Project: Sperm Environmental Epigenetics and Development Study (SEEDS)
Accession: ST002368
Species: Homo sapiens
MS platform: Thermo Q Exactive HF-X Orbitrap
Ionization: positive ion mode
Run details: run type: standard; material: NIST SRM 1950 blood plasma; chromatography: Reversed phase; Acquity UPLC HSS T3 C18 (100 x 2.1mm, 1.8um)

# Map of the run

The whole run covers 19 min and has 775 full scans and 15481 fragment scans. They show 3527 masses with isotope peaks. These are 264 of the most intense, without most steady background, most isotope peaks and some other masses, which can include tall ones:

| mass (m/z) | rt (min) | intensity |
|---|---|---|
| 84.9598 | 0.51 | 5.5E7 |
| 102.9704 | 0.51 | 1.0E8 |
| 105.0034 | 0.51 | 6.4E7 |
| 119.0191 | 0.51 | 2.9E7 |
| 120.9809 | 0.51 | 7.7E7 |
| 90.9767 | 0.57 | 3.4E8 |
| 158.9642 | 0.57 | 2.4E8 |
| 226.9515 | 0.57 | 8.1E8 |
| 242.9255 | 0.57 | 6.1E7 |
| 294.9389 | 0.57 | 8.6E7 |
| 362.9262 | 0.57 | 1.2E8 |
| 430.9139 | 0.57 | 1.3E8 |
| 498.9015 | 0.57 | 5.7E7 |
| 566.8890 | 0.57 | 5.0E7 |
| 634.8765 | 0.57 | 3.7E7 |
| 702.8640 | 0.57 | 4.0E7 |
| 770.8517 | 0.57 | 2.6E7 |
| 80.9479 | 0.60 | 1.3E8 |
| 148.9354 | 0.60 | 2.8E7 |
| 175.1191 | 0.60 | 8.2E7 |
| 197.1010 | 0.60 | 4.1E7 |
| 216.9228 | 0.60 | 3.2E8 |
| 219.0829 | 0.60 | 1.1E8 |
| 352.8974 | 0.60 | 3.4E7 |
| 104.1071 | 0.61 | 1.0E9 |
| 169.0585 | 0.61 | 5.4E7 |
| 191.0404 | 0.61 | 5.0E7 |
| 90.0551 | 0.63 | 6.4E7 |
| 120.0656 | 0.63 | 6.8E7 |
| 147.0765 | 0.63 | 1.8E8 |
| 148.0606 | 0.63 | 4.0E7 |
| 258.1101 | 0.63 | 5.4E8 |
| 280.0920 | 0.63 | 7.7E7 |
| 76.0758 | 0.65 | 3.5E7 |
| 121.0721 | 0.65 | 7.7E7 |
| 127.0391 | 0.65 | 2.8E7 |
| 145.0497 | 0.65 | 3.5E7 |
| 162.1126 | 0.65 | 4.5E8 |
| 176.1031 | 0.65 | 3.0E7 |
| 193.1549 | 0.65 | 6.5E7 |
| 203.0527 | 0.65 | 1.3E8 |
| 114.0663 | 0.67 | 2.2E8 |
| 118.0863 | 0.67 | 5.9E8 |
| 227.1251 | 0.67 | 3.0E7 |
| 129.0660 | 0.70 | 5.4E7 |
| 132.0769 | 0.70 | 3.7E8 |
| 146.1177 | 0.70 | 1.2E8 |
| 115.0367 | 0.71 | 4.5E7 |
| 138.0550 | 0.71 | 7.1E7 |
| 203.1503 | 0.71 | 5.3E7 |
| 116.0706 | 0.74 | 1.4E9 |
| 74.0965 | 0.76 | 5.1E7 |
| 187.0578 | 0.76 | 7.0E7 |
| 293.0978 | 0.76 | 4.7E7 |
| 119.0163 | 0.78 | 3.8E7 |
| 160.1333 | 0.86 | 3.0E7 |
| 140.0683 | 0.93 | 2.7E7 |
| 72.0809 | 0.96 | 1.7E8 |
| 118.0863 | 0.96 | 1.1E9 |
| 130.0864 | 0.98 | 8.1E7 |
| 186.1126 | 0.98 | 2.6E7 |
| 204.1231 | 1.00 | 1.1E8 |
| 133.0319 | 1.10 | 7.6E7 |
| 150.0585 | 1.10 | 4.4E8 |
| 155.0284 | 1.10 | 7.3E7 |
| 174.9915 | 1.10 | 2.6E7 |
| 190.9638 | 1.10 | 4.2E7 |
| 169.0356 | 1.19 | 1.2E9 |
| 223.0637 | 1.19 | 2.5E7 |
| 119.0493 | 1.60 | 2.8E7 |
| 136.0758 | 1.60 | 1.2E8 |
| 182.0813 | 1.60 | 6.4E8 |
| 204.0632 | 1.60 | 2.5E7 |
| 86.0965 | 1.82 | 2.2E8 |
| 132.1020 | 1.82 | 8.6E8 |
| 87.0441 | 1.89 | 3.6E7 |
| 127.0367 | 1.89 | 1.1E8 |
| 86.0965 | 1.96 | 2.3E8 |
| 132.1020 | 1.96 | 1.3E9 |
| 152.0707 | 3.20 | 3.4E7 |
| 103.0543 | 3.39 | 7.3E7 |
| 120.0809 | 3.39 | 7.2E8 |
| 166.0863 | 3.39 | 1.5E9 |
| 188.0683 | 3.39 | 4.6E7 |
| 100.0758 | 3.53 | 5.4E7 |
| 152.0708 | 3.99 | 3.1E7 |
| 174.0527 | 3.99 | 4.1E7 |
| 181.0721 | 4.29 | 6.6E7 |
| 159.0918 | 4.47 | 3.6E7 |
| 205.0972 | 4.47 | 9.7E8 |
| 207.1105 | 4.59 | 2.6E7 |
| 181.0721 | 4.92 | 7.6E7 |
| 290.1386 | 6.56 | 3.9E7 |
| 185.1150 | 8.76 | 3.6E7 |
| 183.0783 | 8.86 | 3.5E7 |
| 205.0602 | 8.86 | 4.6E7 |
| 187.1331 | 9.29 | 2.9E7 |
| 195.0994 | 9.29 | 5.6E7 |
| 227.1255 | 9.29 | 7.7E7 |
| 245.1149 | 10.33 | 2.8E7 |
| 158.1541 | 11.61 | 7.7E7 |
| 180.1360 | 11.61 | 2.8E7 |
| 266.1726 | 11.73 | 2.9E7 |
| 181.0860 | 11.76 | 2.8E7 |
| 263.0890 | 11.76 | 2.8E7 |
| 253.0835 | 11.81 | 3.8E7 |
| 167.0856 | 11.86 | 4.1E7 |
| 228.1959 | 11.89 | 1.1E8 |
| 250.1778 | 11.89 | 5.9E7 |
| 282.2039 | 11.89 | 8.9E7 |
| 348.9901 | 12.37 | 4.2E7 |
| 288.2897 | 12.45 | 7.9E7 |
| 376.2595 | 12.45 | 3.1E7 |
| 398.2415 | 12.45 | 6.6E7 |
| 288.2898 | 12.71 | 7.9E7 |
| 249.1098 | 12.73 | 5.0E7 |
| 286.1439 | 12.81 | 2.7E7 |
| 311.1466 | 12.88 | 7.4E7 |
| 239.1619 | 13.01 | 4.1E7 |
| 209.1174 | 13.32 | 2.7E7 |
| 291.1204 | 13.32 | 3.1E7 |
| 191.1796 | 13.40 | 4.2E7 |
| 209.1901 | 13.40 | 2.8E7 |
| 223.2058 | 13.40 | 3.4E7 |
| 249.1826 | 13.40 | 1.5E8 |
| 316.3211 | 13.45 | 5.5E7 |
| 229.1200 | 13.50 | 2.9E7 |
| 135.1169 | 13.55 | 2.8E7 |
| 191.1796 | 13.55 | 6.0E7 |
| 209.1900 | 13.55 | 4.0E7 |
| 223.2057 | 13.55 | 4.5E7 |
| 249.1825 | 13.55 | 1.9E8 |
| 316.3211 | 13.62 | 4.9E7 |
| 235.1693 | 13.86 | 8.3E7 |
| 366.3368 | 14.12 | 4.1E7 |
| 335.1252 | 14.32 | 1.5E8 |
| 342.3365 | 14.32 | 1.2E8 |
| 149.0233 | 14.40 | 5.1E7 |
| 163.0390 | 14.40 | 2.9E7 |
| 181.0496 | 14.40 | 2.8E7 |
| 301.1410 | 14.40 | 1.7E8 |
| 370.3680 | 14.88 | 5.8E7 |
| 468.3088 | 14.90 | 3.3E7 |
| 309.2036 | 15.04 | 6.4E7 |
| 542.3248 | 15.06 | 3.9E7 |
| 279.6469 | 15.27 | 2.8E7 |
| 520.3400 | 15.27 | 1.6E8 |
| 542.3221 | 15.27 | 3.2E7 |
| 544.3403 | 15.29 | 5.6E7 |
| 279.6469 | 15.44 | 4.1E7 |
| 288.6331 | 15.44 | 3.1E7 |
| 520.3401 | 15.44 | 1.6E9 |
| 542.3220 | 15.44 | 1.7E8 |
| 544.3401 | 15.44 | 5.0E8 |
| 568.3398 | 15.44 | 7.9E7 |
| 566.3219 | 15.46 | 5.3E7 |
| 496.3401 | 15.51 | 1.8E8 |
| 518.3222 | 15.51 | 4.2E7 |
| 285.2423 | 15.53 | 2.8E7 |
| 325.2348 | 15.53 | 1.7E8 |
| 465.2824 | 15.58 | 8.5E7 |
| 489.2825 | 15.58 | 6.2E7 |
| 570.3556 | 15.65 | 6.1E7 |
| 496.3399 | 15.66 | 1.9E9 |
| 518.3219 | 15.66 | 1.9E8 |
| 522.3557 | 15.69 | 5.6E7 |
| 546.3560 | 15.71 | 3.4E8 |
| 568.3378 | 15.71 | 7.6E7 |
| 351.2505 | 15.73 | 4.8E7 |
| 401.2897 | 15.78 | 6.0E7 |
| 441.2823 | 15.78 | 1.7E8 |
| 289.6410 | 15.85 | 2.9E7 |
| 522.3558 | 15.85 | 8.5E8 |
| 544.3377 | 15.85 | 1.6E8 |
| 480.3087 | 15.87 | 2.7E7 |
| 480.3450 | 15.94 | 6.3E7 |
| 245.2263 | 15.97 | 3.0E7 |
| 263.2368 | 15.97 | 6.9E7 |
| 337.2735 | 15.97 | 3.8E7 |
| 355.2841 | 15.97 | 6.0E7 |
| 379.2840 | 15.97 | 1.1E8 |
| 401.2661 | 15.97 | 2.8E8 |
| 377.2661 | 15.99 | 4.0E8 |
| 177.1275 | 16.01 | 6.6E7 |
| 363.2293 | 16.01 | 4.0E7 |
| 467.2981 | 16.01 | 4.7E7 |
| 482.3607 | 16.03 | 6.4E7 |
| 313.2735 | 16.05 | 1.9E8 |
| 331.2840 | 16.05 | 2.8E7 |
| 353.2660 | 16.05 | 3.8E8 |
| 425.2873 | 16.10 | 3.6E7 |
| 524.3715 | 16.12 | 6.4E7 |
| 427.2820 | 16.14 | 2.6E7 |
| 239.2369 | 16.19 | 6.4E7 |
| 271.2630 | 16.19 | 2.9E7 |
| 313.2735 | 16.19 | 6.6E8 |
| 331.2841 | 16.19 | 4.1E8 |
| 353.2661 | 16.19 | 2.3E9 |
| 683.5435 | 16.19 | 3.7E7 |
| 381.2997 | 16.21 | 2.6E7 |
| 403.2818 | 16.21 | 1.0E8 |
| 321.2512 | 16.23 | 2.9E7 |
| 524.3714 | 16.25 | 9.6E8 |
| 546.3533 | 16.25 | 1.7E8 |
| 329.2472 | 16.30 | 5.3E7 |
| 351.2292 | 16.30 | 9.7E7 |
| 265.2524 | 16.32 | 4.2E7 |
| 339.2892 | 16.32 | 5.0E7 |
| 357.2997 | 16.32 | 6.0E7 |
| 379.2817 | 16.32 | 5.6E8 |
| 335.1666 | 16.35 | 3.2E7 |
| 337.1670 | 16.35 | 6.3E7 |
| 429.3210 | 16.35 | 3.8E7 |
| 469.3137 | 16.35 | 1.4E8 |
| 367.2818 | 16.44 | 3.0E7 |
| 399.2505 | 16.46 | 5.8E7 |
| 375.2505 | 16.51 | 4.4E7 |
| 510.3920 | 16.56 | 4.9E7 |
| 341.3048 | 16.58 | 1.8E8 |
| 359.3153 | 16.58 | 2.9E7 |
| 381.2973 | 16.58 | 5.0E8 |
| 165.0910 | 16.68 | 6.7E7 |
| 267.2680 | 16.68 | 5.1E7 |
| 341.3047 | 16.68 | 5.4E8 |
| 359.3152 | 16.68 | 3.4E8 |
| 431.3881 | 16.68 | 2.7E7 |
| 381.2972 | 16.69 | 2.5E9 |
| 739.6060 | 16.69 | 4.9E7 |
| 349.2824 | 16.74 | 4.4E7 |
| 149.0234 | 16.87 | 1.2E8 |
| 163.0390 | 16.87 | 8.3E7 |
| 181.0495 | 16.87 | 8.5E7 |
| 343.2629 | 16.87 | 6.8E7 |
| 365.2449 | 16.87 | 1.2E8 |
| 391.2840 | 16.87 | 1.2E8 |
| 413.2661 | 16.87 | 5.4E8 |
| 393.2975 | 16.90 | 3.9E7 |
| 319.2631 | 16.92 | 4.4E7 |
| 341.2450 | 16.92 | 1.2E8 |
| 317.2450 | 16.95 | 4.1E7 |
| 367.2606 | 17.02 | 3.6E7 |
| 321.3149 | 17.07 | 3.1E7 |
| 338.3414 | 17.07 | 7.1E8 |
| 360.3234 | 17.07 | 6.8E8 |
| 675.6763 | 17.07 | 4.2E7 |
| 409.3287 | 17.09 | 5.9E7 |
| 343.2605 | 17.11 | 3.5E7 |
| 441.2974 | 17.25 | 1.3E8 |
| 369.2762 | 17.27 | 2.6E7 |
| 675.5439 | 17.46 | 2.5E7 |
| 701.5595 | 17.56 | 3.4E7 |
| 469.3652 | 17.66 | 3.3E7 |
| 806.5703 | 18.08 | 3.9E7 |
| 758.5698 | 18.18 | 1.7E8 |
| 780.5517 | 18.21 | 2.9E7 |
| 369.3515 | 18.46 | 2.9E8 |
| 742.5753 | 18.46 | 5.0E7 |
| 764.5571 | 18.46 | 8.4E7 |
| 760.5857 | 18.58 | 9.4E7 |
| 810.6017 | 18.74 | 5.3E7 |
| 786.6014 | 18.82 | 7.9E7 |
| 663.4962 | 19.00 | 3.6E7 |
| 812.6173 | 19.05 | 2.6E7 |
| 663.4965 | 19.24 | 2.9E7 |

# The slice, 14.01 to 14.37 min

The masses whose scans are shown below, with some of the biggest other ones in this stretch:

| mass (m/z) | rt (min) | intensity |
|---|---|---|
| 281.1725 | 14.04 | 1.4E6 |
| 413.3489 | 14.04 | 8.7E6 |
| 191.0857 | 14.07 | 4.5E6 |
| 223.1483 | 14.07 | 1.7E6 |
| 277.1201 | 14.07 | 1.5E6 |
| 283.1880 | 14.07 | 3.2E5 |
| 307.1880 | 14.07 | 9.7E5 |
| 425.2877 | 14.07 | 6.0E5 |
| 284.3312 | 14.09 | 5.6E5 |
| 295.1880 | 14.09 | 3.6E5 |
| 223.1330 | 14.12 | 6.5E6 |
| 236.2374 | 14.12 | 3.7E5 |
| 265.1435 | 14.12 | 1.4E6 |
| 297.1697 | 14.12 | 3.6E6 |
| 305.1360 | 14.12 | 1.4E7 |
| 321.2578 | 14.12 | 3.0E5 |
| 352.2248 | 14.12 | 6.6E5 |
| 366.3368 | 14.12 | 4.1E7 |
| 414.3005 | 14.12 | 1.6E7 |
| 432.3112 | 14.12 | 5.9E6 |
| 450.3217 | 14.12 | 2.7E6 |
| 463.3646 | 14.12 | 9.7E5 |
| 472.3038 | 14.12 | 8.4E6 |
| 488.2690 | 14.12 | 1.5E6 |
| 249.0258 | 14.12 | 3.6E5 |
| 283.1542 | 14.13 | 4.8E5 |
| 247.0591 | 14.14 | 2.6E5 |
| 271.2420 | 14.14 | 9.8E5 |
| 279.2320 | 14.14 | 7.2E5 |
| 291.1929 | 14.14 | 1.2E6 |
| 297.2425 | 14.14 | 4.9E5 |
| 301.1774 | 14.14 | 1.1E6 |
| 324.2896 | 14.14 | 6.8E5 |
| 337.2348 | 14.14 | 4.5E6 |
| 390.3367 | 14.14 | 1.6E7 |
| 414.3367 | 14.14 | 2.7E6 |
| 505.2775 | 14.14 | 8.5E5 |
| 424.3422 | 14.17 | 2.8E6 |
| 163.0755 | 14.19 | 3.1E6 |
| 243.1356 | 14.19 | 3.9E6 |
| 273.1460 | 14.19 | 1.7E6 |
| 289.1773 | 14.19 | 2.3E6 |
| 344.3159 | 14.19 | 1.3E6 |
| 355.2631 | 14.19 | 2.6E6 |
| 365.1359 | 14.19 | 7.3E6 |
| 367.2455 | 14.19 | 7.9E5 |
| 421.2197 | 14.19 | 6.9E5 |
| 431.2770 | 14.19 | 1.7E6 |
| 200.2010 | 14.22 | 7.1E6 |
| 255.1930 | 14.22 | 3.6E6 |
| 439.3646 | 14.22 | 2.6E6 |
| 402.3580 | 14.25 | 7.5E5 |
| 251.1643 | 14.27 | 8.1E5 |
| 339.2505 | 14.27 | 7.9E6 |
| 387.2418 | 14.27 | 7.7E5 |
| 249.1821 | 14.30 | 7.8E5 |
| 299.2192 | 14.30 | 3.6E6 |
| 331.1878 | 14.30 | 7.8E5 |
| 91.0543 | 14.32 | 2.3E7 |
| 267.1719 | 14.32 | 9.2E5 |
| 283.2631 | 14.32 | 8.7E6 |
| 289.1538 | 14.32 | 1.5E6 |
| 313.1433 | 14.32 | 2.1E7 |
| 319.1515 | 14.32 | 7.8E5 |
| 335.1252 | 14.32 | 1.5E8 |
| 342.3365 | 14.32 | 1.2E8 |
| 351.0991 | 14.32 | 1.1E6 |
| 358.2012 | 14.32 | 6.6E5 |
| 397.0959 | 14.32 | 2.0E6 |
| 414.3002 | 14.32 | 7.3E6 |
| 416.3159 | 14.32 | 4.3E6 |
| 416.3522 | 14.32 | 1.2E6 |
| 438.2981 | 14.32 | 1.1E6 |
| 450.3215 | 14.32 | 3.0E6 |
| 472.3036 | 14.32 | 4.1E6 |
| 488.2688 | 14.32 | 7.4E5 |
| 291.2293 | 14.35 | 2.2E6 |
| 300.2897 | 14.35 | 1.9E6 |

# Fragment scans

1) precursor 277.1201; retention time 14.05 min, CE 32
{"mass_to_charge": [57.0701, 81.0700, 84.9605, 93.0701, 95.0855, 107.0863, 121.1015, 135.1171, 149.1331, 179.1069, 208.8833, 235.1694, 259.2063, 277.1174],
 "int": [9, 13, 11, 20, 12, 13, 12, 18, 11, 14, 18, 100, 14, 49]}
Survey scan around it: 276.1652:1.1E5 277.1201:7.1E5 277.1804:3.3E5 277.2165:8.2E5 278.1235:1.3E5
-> Small ions: 149.1331 C11H17+, 135.1171 C10H15+, 121.1015 C9H13+, 95.0855 C7H11+, 93.0701 C7H9+, 81.0700 C6H9+, 57.0701 C4H9+. No confident formula. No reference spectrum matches. The spectrum may be mixed.

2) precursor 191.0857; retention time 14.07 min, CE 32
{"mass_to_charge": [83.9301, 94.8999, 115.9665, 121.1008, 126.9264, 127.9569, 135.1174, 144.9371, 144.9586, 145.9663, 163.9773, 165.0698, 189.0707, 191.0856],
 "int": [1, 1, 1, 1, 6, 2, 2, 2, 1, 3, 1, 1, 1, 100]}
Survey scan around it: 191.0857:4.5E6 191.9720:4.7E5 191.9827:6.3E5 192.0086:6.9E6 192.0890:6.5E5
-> No confident formula. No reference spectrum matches.

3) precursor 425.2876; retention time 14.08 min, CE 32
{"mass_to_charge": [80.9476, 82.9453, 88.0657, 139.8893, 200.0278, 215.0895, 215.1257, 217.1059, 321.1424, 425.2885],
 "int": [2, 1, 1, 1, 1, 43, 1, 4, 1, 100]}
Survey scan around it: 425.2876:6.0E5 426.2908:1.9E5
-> Best ion formula, uncertain: C22H42NaO6+. Estimated probability 0.52.
Peaks: 425.2885: C22H42NaO6+ precursor; 215.0895: C8H16NaO5+

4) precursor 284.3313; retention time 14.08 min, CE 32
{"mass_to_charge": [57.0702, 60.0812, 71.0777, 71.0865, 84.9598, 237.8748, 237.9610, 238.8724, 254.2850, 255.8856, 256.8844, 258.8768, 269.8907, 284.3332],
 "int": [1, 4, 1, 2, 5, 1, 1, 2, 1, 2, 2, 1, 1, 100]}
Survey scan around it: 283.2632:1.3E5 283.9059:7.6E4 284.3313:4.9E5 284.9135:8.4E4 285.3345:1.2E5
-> Small ions: 60.0812 C3H10N+, 57.0702 C4H9+. No confident formula. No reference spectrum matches.

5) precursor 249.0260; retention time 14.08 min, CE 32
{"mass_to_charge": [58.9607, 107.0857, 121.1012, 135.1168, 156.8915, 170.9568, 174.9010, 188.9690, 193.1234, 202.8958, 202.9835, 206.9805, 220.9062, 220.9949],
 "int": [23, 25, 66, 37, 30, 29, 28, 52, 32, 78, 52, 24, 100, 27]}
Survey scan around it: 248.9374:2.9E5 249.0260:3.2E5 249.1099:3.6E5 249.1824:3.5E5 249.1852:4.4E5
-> Likely inorganic or metal-containing ion. Estimated probability 0.80. The spectrum may be mixed.

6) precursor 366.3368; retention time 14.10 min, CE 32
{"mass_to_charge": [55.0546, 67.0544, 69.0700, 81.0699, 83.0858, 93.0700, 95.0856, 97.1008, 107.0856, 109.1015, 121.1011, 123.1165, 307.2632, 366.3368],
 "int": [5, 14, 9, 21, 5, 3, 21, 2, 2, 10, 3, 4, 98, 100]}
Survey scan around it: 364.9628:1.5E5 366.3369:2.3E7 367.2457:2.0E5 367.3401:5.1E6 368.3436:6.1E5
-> A weak lead: FA 18:2 ester of choline, C23H44NO2, [M]+. Estimated probability 0.65.
Peaks: 366.3368: C23H44NO2+ precursor; 307.2632: C20H35O2+; 109.1015: C8H13+; 95.0856: C7H11+; 83.0858: C6H11+; 81.0699: C6H9+; 69.0700: C5H9+; 67.0544: C5H7+; 55.0546: C4H7+

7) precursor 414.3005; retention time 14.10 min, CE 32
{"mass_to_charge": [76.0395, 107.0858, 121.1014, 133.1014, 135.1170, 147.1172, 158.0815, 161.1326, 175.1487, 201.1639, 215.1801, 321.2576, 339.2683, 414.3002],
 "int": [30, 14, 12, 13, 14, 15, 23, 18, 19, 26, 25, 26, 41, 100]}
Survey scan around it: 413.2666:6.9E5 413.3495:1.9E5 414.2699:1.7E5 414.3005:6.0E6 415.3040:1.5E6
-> Ion formula C26H40NO3+; adduct and structure open. Estimated probability 1.00. Likely class: Steroids and steroid derivatives.
Peaks: 414.3002: C26H40NO3+ precursor; 339.2683: C24H35O+; 321.2576: C24H33+; 215.1801: C16H23+; 201.1639: C15H21+; 175.1487: C13H19+; 161.1326: C12H17+; 158.0815: C7H12NO3+; 147.1172: C11H15+; 135.1170: C10H15+; 133.1014: C10H13+; 121.1014: C9H13+; 107.0858: C8H11+; 76.0395: C2H6NO2+

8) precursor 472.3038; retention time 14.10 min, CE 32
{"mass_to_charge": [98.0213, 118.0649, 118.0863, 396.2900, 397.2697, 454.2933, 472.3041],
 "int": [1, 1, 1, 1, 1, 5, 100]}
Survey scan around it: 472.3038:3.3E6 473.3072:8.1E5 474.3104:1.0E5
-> [M+Na]+ of C26H43NO5; best candidate, uncertain: glycodeoxycholic acid, CC(CCC(=O)NCC(=O)O)C1CCC2C3CCC4CC(O)CCC4(C)C3CC(O)C12C. Estimated probability 0.53. Likely class: Steroids and steroid derivatives.
Candidates for C26H43NO5 [M+Na]+, with the chance of each: 0.53 glycodeoxycholic acid, CC(CCC(=O)NCC(=O)O)C1CCC2C3CCC4CC(O)CCC4(C)C3CC(O)C12C; 0.07 Glycoursodeoxycholic acid, CC(CCC(=O)NCC(=O)O)C1CCC2C3C(O)CC4CC(O)CCC4(C)C3CCC12C; 0.04 Glycohyodeoxycholic acid, CC(CCC(=O)NCC(=O)O)C1CCC2C3CC(O)C4CC(O)CCC4(C)C3CCC12C; 0.36 something else
Peaks: 472.3041: C26H43NNaO5+ precursor; 454.2933: C26H41NNaO4+; 396.2900: C26H38NO2+; 118.0863: C5H12NO2+; 118.0649: C8H8N+; 98.0213: C2H5NNaO2+

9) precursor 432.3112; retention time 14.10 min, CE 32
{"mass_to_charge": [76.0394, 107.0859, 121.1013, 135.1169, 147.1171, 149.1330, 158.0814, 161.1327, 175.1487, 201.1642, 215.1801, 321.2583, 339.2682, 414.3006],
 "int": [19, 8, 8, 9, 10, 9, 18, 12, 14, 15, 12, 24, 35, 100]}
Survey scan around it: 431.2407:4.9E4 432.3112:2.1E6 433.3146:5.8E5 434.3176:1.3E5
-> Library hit: Glycoursodeoxycholic acid; C26H43NO5; [M+H-H2O]+; CC(CCC(=O)NCC(=O)O)C1CCC2C3C(O)CC4CC(O)CCC4(C)C3CCC12C. Belongs to Lipids and lipid-like molecules / Steroids and steroid derivatives.
Peaks: 414.3006: C26H40NO3+; 339.2682: C24H35O+; 321.2583: C24H33+; 215.1801: C16H23+; 201.1642: C15H21+; 175.1487: C13H19+; 161.1327: C12H17+; 158.0814: C7H12NO3+ (*C(C)CCC(=O)NCC(=O)O); 149.1330: C11H17+; 147.1171: C11H15+; 135.1169: C10H15+; 121.1013: C9H13+; 107.0859: C8H11+; 76.0394: C2H6NO2+

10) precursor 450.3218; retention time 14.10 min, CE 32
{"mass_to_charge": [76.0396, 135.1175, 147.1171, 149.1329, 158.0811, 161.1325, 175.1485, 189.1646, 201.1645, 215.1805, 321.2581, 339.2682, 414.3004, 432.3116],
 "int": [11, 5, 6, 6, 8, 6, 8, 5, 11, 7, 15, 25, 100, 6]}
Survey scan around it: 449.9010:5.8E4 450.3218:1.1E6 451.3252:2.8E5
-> Comes out with scan 9, and together they fit one molecule, C26H43NO5, as [M+H-H2O]+ there and [M+H]+ here. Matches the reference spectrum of Glycoursodeoxycholic acid. Formula C26H43NO5, ion [M+H]+, structure CC(CCC(=O)NCC(=O)O)C1CCC2C3C(O)CC4CC(O)CCC4(C)C3CCC12C. The spectrum does not separate it from glycodeoxycholic acid (CC(CCC(=O)NCC(=O)O)C1CCC2C3CCC4CC(O)CCC4(C)C3CC(O)C12C). (Lipids and lipid-like molecules / Steroids and steroid derivatives).
Peaks: 432.3116: C26H42NO4+; 414.3004: C26H40NO3+; 339.2682: C24H35O+; 321.2581: C24H33+; 215.1805: C16H23+; 201.1645: C15H21+; 189.1646: C14H21+; 175.1485: C13H19+; 161.1325: C12H17+; 158.0811: C7H12NO3+; 149.1329: C11H17+; 147.1171: C11H15+; 135.1175: C10H15+; 76.0396: C2H6NO2+

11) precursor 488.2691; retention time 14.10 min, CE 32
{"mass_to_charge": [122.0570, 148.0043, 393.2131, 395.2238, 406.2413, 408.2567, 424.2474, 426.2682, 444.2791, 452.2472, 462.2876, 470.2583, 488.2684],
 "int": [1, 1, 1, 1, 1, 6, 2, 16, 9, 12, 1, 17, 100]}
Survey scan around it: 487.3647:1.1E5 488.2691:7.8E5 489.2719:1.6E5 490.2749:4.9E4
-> Losses from the precursor: H2O to 470.2583, 2 H2O to 452.2472, CO2 to 444.2791. No confident formula. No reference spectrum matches.

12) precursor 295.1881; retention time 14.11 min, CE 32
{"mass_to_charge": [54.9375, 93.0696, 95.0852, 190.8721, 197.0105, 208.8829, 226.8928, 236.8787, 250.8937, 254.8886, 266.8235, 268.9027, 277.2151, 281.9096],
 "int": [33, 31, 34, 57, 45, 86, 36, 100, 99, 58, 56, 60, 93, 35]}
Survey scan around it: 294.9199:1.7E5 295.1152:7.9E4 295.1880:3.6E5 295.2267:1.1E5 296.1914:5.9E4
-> Likely inorganic or metal-containing ion. Estimated probability 0.80. The spectrum may be mixed.

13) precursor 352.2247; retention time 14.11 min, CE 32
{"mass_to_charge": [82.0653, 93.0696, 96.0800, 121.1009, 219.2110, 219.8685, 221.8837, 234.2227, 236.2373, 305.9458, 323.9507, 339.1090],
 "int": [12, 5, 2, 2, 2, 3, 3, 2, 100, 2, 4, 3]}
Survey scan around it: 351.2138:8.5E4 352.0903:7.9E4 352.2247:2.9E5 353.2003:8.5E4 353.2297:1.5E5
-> Small ions: 82.0653 C5H8N+. No confident formula. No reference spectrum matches.

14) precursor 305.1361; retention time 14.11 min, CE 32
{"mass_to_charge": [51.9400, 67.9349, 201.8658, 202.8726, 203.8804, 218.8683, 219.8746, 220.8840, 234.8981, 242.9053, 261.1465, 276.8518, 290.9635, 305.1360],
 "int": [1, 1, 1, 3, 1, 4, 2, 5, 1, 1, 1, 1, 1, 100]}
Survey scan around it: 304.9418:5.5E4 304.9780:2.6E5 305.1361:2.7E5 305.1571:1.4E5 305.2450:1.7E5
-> Ion formula C15H22NaO5+; adduct and structure open. Another ion of the same compound would help confirm this. The spectrum may be mixed.

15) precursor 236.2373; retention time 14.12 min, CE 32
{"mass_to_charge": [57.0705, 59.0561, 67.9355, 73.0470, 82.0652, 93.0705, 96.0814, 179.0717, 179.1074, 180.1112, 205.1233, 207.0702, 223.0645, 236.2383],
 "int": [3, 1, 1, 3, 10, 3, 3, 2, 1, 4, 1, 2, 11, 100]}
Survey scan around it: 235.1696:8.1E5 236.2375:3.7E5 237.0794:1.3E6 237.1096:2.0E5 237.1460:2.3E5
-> Ion formula C16H30N+; adduct and structure open. Possibly formed in the source. The spectrum may be mixed.

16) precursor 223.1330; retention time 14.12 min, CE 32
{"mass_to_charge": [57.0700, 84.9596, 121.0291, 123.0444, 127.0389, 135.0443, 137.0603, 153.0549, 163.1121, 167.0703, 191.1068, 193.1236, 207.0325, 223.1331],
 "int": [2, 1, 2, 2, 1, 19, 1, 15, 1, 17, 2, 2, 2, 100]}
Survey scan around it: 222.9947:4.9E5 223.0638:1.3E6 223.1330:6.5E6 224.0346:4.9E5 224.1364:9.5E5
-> Ion formula C13H19O3+; adduct and structure open. Estimated probability 0.99.
Peaks: 223.1331: C13H19O3+ precursor; 191.1068: C12H15O2+; 167.0703: C9H11O3+; 163.1121: C11H15O+; 153.0549: C8H9O3+; 137.0603: C8H9O2+; 135.0443: C8H7O2+; 127.0389: C6H7O3+; 123.0444: C7H7O2+; 121.0291: C7H5O2+; 57.0700: C4H9+

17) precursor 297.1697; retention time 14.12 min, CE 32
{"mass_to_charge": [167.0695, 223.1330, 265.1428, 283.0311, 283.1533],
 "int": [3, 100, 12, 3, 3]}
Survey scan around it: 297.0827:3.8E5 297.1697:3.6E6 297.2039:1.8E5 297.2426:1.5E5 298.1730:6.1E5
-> Likely formula C16H24O5 ([M+H]+, ion C16H25O5+). Estimated probability 0.95.
Candidates for C16H24O5 [M+H]+, with the chance of each: 0.31 CCCCCc1oc(CCC(=O)OC)c(C(=O)OC)c1C; 0.09 CCCc1oc(CCC(=O)OC)c(C(=O)OC)c1CCC; 0.09 methyl 3-(4-octyl-2,5-dioxofuran-3-yl)propanoate, CCCCCCCCC1=C(CCC(=O)OC)C(=O)OC1=O; 0.51 something else
Peaks: 265.1428: C15H21O4+; 223.1330: C13H19O3+

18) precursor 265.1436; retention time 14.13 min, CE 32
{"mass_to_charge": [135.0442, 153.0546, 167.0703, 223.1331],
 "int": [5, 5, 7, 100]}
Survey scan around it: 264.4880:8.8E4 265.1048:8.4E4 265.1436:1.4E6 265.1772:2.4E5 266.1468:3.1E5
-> Appears at about the same time as scan 17, whose fragments include this mass, so it may be a piece formed before the scan. Without that clue: Likely formula C15H20O4 ([M+H]+, ion C15H21O4+). Estimated probability 0.76.
Peaks: 223.1331: C13H19O3+; 167.0703: C9H11O3+; 153.0546: C8H9O3+; 135.0442: C8H7O2+

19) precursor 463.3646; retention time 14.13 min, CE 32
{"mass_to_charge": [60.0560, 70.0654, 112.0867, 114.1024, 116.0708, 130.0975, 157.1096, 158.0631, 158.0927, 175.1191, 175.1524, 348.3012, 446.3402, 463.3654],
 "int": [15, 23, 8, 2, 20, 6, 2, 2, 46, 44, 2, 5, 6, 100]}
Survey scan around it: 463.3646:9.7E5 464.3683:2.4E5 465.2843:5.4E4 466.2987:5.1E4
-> Likely formula C26H46N4O3 ([M+H]+, ion C26H47N4O3+). Estimated probability 0.93. Likely class: Carboxylic acids and derivatives.
Peaks: 463.3654: C26H47N4O3+ precursor; 348.3012: C21H38N3O+; 175.1191: C6H15N4O2+; 158.0927: C6H12N3O2+; 130.0975: C5H12N3O+; 116.0708: C5H10NO2+; 114.1024: C5H12N3+; 112.0867: C5H10N3+; 70.0654: C4H8N+

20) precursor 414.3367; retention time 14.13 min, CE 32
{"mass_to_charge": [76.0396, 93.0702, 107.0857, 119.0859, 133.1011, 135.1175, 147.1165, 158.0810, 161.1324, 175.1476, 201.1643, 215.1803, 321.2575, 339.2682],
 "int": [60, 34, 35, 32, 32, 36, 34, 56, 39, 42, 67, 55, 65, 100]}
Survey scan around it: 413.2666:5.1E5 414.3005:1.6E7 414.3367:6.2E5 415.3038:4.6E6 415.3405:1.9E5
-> Best ion formula, uncertain: C27H44NO2+. Estimated probability 0.69. Likely class: Steroids and steroid derivatives. The spectrum may be mixed.
Peaks: 339.2682: C24H35O+; 321.2575: C24H33+; 215.1803: C16H23+; 201.1643: C15H21+; 175.1476: C13H19+; 161.1324: C12H17+; 147.1165: C11H15+; 135.1175: C10H15+; 133.1011: C10H13+; 119.0859: C9H11+; 107.0857: C8H11+; 93.0702: C7H9+; 76.0396: C2H6NO2+

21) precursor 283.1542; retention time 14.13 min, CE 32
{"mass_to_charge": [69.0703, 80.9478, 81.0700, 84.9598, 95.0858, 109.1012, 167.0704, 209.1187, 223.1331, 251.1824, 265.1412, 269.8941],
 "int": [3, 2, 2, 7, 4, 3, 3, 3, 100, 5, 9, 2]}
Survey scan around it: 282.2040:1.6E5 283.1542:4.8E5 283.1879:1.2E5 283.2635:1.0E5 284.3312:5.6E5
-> Likely formula C15H22O5 ([M+H]+, ion C15H23O5+). Estimated probability 0.90.
Peaks: 223.1331: C13H19O3+

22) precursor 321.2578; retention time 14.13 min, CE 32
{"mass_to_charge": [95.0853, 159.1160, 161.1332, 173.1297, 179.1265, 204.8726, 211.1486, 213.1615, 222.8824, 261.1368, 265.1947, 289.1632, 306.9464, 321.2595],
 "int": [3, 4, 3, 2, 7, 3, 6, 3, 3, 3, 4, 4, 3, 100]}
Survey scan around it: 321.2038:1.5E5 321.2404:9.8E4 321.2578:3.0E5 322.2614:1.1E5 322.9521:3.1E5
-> Elutes with scan 9, whose fragments include this mass, so it may be a piece formed before the scan. Going by this scan only: Ion formula C24H33+; adduct and structure open. Possibly formed in the source. The spectrum may be mixed.

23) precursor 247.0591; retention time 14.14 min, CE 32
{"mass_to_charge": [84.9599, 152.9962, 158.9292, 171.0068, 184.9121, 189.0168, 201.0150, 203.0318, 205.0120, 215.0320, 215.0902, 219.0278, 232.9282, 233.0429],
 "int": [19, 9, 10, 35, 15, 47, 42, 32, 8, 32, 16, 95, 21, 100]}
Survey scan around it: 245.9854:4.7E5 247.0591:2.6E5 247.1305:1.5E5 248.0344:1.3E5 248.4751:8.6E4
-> Losses from the precursor: C2H4 to 219.0278, CH4O to 215.0320. Tentative formulas, best first: C7H12N4O4P+ 0.11. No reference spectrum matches. The spectrum may be mixed.

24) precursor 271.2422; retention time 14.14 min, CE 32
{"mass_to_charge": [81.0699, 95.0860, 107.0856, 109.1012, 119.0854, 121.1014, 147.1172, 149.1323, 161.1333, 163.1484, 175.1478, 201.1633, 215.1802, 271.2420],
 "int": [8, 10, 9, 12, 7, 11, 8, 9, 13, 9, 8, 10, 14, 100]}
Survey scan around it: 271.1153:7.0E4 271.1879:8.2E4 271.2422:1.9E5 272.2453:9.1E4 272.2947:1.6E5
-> Ion formula C20H31+; adduct and structure open. Estimated probability 1.00.
Peaks: 271.2420: C20H31+ precursor; 215.1802: C16H23+; 201.1633: C15H21+; 175.1478: C13H19+; 163.1484: C12H19+; 161.1333: C12H17+; 149.1323: C11H17+; 147.1172: C11H15+; 121.1014: C9H13+; 119.0854: C9H11+; 109.1012: C8H13+; 107.0856: C8H11+; 95.0860: C7H11+; 81.0699: C6H9+

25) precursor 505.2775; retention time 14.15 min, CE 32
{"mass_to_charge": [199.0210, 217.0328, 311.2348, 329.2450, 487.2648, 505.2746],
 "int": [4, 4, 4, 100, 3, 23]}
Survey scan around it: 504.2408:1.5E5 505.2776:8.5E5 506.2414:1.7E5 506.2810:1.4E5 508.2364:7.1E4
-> Likely formula C26H42O8 ([M+Na]+, ion C26H42NaO8+). Estimated probability 0.89.
Peaks: 505.2746: C26H42NaO8+ precursor; 329.2450: C20H34NaO2+; 311.2348: C20H32NaO+; 217.0328: C6H10NaO7+

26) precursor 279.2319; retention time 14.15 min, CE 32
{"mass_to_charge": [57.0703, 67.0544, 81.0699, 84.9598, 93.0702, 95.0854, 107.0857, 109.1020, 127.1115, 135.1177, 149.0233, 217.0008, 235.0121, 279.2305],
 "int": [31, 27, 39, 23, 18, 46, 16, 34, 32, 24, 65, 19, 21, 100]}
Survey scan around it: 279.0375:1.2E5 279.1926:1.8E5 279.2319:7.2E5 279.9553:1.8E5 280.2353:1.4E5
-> Ion formula C18H31O2+; adduct and structure open. Estimated probability 1.00. Likely class: Fatty Acyls. The spectrum may be mixed.
Peaks: 279.2305: C18H31O2+ precursor; 135.1177: C10H15+; 127.1115: C8H15O+; 109.1020: C8H13+; 107.0857: C8H11+; 95.0854: C7H11+; 93.0702: C7H9+; 81.0699: C6H9+; 67.0544: C5H7+; 57.0703: C4H9+

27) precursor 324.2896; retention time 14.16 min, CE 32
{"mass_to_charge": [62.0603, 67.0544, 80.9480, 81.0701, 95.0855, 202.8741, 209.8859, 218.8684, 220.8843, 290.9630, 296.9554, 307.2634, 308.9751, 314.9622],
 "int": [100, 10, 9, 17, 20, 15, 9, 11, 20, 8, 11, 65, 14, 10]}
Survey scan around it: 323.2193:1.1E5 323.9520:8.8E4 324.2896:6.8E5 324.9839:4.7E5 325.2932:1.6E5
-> Fragments are those of a N-acylethanolamine. Mass fits NAE 18:2, C20H37NO2, as [M+H]+.
Peaks: 307.2634: C20H35O2+; 95.0855: C7H11+; 81.0701: C6H9+; 67.0544: C5H7+; 62.0603: C2H8NO+

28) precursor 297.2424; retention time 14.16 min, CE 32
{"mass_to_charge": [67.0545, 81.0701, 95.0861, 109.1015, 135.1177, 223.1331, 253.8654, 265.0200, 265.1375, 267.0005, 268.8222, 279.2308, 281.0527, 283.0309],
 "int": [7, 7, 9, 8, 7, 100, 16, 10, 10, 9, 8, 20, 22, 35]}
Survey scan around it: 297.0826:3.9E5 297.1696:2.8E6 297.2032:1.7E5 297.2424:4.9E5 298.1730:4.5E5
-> Best ion formula, uncertain: C18H33O3+. Much of the strong signal is not assigned to this ion. The spectrum may be mixed.

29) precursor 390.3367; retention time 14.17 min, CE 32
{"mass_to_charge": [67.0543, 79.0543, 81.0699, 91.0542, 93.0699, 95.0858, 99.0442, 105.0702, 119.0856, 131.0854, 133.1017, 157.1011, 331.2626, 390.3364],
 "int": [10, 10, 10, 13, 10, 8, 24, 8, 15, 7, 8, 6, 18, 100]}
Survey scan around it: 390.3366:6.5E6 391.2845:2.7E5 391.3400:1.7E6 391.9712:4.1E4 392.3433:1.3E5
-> Probably FA 20:4 ester of choline, C25H44NO2, as [M]+. Estimated probability 0.72.
Peaks: 390.3364: C25H44NO2+ precursor; 331.2626: C22H35O2+; 157.1011: C12H13+; 133.1017: C10H13+; 131.0854: C10H11+; 119.0856: C9H11+; 105.0702: C8H9+; 99.0442: C5H7O2+; 95.0858: C7H11+; 93.0699: C7H9+; 91.0542: C7H7+; 81.0699: C6H9+; 79.0543: C6H7+; 67.0543: C5H7+

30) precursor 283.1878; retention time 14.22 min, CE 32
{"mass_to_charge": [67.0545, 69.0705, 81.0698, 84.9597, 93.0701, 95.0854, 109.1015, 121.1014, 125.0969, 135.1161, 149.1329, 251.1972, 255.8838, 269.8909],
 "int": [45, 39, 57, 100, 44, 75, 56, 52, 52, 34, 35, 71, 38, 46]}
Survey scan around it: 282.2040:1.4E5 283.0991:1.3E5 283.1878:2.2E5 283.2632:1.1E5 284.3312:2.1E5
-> Small ions: 81.0698 C6H9+, 69.0705 C5H9+, 67.0545 C5H7+. No confident formula. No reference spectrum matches. The spectrum may be mixed.

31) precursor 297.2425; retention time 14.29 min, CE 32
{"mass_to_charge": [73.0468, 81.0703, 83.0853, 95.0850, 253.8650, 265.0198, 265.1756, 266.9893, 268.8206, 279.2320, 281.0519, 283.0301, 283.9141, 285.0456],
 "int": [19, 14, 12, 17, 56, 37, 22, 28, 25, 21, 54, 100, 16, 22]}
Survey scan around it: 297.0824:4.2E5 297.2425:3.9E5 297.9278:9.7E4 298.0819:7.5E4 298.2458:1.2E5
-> Best ion formula, uncertain: C18H33O3+. Much of the strong signal is not assigned to this ion. The spectrum may be mixed.

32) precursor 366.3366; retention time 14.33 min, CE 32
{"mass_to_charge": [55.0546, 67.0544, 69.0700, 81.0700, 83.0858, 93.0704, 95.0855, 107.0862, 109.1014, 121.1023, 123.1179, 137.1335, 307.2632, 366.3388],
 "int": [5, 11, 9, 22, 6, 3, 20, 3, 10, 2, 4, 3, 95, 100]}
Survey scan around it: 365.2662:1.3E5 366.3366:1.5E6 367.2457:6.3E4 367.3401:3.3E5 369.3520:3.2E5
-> A weak lead: FA 18:2 ester of choline, C23H44NO2, [M]+. Estimated probability 0.65.
Peaks: 366.3388: C23H44NO2+ precursor; 307.2632: C20H35O2+; 109.1014: C8H13+; 95.0855: C7H11+; 83.0858: C6H11+; 81.0700: C6H9+; 69.0700: C5H9+; 67.0544: C5H7+; 55.0546: C4H7+

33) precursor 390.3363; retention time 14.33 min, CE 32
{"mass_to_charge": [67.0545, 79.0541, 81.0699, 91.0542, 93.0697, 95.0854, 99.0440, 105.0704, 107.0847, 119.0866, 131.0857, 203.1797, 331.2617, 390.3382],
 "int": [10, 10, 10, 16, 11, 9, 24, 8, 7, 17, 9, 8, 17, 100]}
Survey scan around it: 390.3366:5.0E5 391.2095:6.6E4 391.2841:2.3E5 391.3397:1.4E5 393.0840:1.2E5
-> A weak lead: FA 20:4 ester of choline, C25H44NO2, [M]+. Estimated probability 0.69.
Peaks: 390.3382: C25H44NO2+ precursor; 203.1797: C15H23+; 131.0857: C10H11+; 119.0866: C9H11+; 107.0847: C8H11+; 105.0704: C8H9+; 99.0440: C5H7O2+; 95.0854: C7H11+; 93.0697: C7H9+; 91.0542: C7H7+; 81.0699: C6H9+; 79.0541: C6H7+; 67.0545: C5H7+

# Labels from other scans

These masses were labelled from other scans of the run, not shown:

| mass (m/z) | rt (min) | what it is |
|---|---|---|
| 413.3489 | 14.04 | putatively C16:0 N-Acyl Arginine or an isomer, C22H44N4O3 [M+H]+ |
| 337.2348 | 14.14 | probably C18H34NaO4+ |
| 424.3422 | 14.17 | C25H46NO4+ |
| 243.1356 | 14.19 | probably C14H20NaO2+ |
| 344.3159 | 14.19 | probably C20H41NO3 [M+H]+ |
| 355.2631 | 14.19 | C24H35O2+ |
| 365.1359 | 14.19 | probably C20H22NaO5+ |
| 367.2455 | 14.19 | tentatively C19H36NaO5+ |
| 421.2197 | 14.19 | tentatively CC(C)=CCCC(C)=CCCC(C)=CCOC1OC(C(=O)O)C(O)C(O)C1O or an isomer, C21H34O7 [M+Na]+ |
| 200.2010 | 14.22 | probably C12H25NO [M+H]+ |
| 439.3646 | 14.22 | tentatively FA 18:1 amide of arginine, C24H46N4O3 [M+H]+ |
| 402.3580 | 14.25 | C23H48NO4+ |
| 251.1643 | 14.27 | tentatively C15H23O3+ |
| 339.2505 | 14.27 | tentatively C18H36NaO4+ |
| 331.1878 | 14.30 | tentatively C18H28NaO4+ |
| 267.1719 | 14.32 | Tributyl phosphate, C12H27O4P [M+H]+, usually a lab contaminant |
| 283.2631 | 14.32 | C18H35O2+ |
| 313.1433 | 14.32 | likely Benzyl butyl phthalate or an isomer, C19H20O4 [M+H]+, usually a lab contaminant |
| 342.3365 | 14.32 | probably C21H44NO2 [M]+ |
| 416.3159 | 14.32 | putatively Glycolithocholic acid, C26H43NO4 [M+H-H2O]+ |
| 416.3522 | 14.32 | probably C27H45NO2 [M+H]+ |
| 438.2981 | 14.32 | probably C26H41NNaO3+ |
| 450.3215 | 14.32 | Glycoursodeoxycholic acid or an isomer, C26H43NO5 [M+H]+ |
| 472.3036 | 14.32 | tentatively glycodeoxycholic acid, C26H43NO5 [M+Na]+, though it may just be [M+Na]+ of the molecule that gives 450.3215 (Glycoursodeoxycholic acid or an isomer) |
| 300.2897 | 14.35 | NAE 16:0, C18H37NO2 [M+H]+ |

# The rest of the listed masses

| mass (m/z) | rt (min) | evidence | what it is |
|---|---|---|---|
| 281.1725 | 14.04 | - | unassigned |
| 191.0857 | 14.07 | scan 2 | unassigned |
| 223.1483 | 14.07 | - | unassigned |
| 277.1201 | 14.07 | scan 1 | unassigned |
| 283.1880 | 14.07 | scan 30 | unassigned |
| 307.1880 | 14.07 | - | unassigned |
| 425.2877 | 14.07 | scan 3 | tentatively C22H42NaO6+ |
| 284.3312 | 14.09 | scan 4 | unassigned |
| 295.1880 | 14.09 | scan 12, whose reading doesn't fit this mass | unassigned |
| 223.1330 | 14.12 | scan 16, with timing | C13H19O3+, probably an in-source fragment of the molecule that gives 297.1697 (C16H24O5) |
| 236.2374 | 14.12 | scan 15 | probably C16H30N+ (the spectrum may be mixed) |
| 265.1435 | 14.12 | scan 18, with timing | C15H21O4+, probably an in-source fragment of the molecule that gives 297.1697 (C16H24O5) |
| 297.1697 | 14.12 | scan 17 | probably C16H24O5 [M+H]+ |
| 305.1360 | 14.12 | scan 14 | probably C15H22NaO5+ (the spectrum may be mixed) |
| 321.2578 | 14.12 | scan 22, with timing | C24H33+, probably an in-source fragment of the molecule that gives 450.3217 (putatively Glycoursodeoxycholic acid or an isomer) |
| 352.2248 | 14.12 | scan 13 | unassigned |
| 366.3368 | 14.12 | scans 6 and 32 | tentatively FA 18:2 ester of choline, C23H44NO2 [M]+ |
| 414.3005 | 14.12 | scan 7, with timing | probably [M+H-2H2O]+ of the molecule that gives 450.3217 (putatively Glycoursodeoxycholic acid or an isomer) |
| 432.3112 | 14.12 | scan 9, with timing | probably [M+H-H2O]+ of the molecule that gives 450.3217 (putatively Glycoursodeoxycholic acid or an isomer) |
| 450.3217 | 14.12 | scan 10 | putatively Glycoursodeoxycholic acid or an isomer, C26H43NO5 [M+H]+ |
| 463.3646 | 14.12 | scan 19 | probably C26H46N4O3 [M+H]+ |
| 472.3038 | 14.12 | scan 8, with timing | tentatively glycodeoxycholic acid, C26H43NO5 [M+Na]+, though it may just be [M+Na]+ of the molecule that gives 450.3217 (putatively Glycoursodeoxycholic acid or an isomer) |
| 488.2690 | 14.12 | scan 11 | unassigned |
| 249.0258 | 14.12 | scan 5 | probably an inorganic or metal-containing ion |
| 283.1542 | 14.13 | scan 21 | probably C15H22O5 [M+H]+ |
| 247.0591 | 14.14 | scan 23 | unassigned |
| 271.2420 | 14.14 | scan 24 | C20H31+ |
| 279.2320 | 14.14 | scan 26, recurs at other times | C18H31O2+ (the spectrum may be mixed) (perhaps background, or a peak's tail) |
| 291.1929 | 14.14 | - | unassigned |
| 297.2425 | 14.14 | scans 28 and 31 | tentatively C18H33O3+ (the spectrum may be mixed) |
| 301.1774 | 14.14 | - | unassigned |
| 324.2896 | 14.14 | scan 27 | NAE 18:2, C20H37NO2 [M+H]+ |
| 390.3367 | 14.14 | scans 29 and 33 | likely FA 20:4 ester of choline, C25H44NO2 [M]+ |
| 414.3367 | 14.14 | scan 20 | tentatively C27H44NO2+ (the spectrum may be mixed) |
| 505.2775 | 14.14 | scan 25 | probably C26H42O8 [M+Na]+ |
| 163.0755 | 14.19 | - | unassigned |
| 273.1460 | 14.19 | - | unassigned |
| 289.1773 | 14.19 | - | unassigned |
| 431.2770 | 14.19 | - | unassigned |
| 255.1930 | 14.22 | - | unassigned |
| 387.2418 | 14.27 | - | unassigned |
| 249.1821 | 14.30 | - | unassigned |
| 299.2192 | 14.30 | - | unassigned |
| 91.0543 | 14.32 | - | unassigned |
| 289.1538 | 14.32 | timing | probably [M+Na]+ of the molecule that gives 267.1719 (Tributyl phosphate), usually a lab contaminant |
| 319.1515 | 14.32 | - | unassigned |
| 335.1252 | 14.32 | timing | probably [M+Na]+ of the molecule that gives 313.1433 (likely Benzyl butyl phthalate or an isomer), usually a lab contaminant |
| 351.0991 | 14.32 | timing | probably [M+K]+ of the molecule that gives 313.1433 (likely Benzyl butyl phthalate or an isomer), usually a lab contaminant |
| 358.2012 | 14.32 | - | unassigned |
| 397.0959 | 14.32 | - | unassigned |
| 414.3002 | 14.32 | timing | probably [M+H-2H2O]+ of the molecule that gives 450.3215 (Glycoursodeoxycholic acid or an isomer) |
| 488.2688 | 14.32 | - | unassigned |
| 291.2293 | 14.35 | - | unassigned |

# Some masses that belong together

- At 14.12 min, 4 masses probably come from one molecule, putatively Glycoursodeoxycholic acid or an isomer (C26H43NO5): 450.3217 [M+H]+, 432.3112 [M+H-H2O]+, 414.3005 [M+H-2H2O]+ and 321.2578 fragment.
- At 14.12 min, 3 masses probably come from one molecule, C16H24O5: 297.1697 [M+H]+, 223.1330 fragment and 265.1435 fragment.
- At 14.32 min, 3 masses probably come from one molecule, likely Benzyl butyl phthalate or an isomer (C19H20O4), usually a lab contaminant: 313.1433 [M+H]+, 335.1252 [M+Na]+ and 351.0991 [M+K]+.
- At 14.32 min, 2 masses probably come from one molecule, Glycoursodeoxycholic acid or an isomer (C26H43NO5): 450.3215 [M+H]+ and 414.3002 [M+H-2H2O]+.
- At 14.32 min, 2 masses probably come from one molecule, Tributyl phosphate (C12H27O4P), usually a lab contaminant: 267.1719 [M+H]+ and 289.1538 [M+Na]+.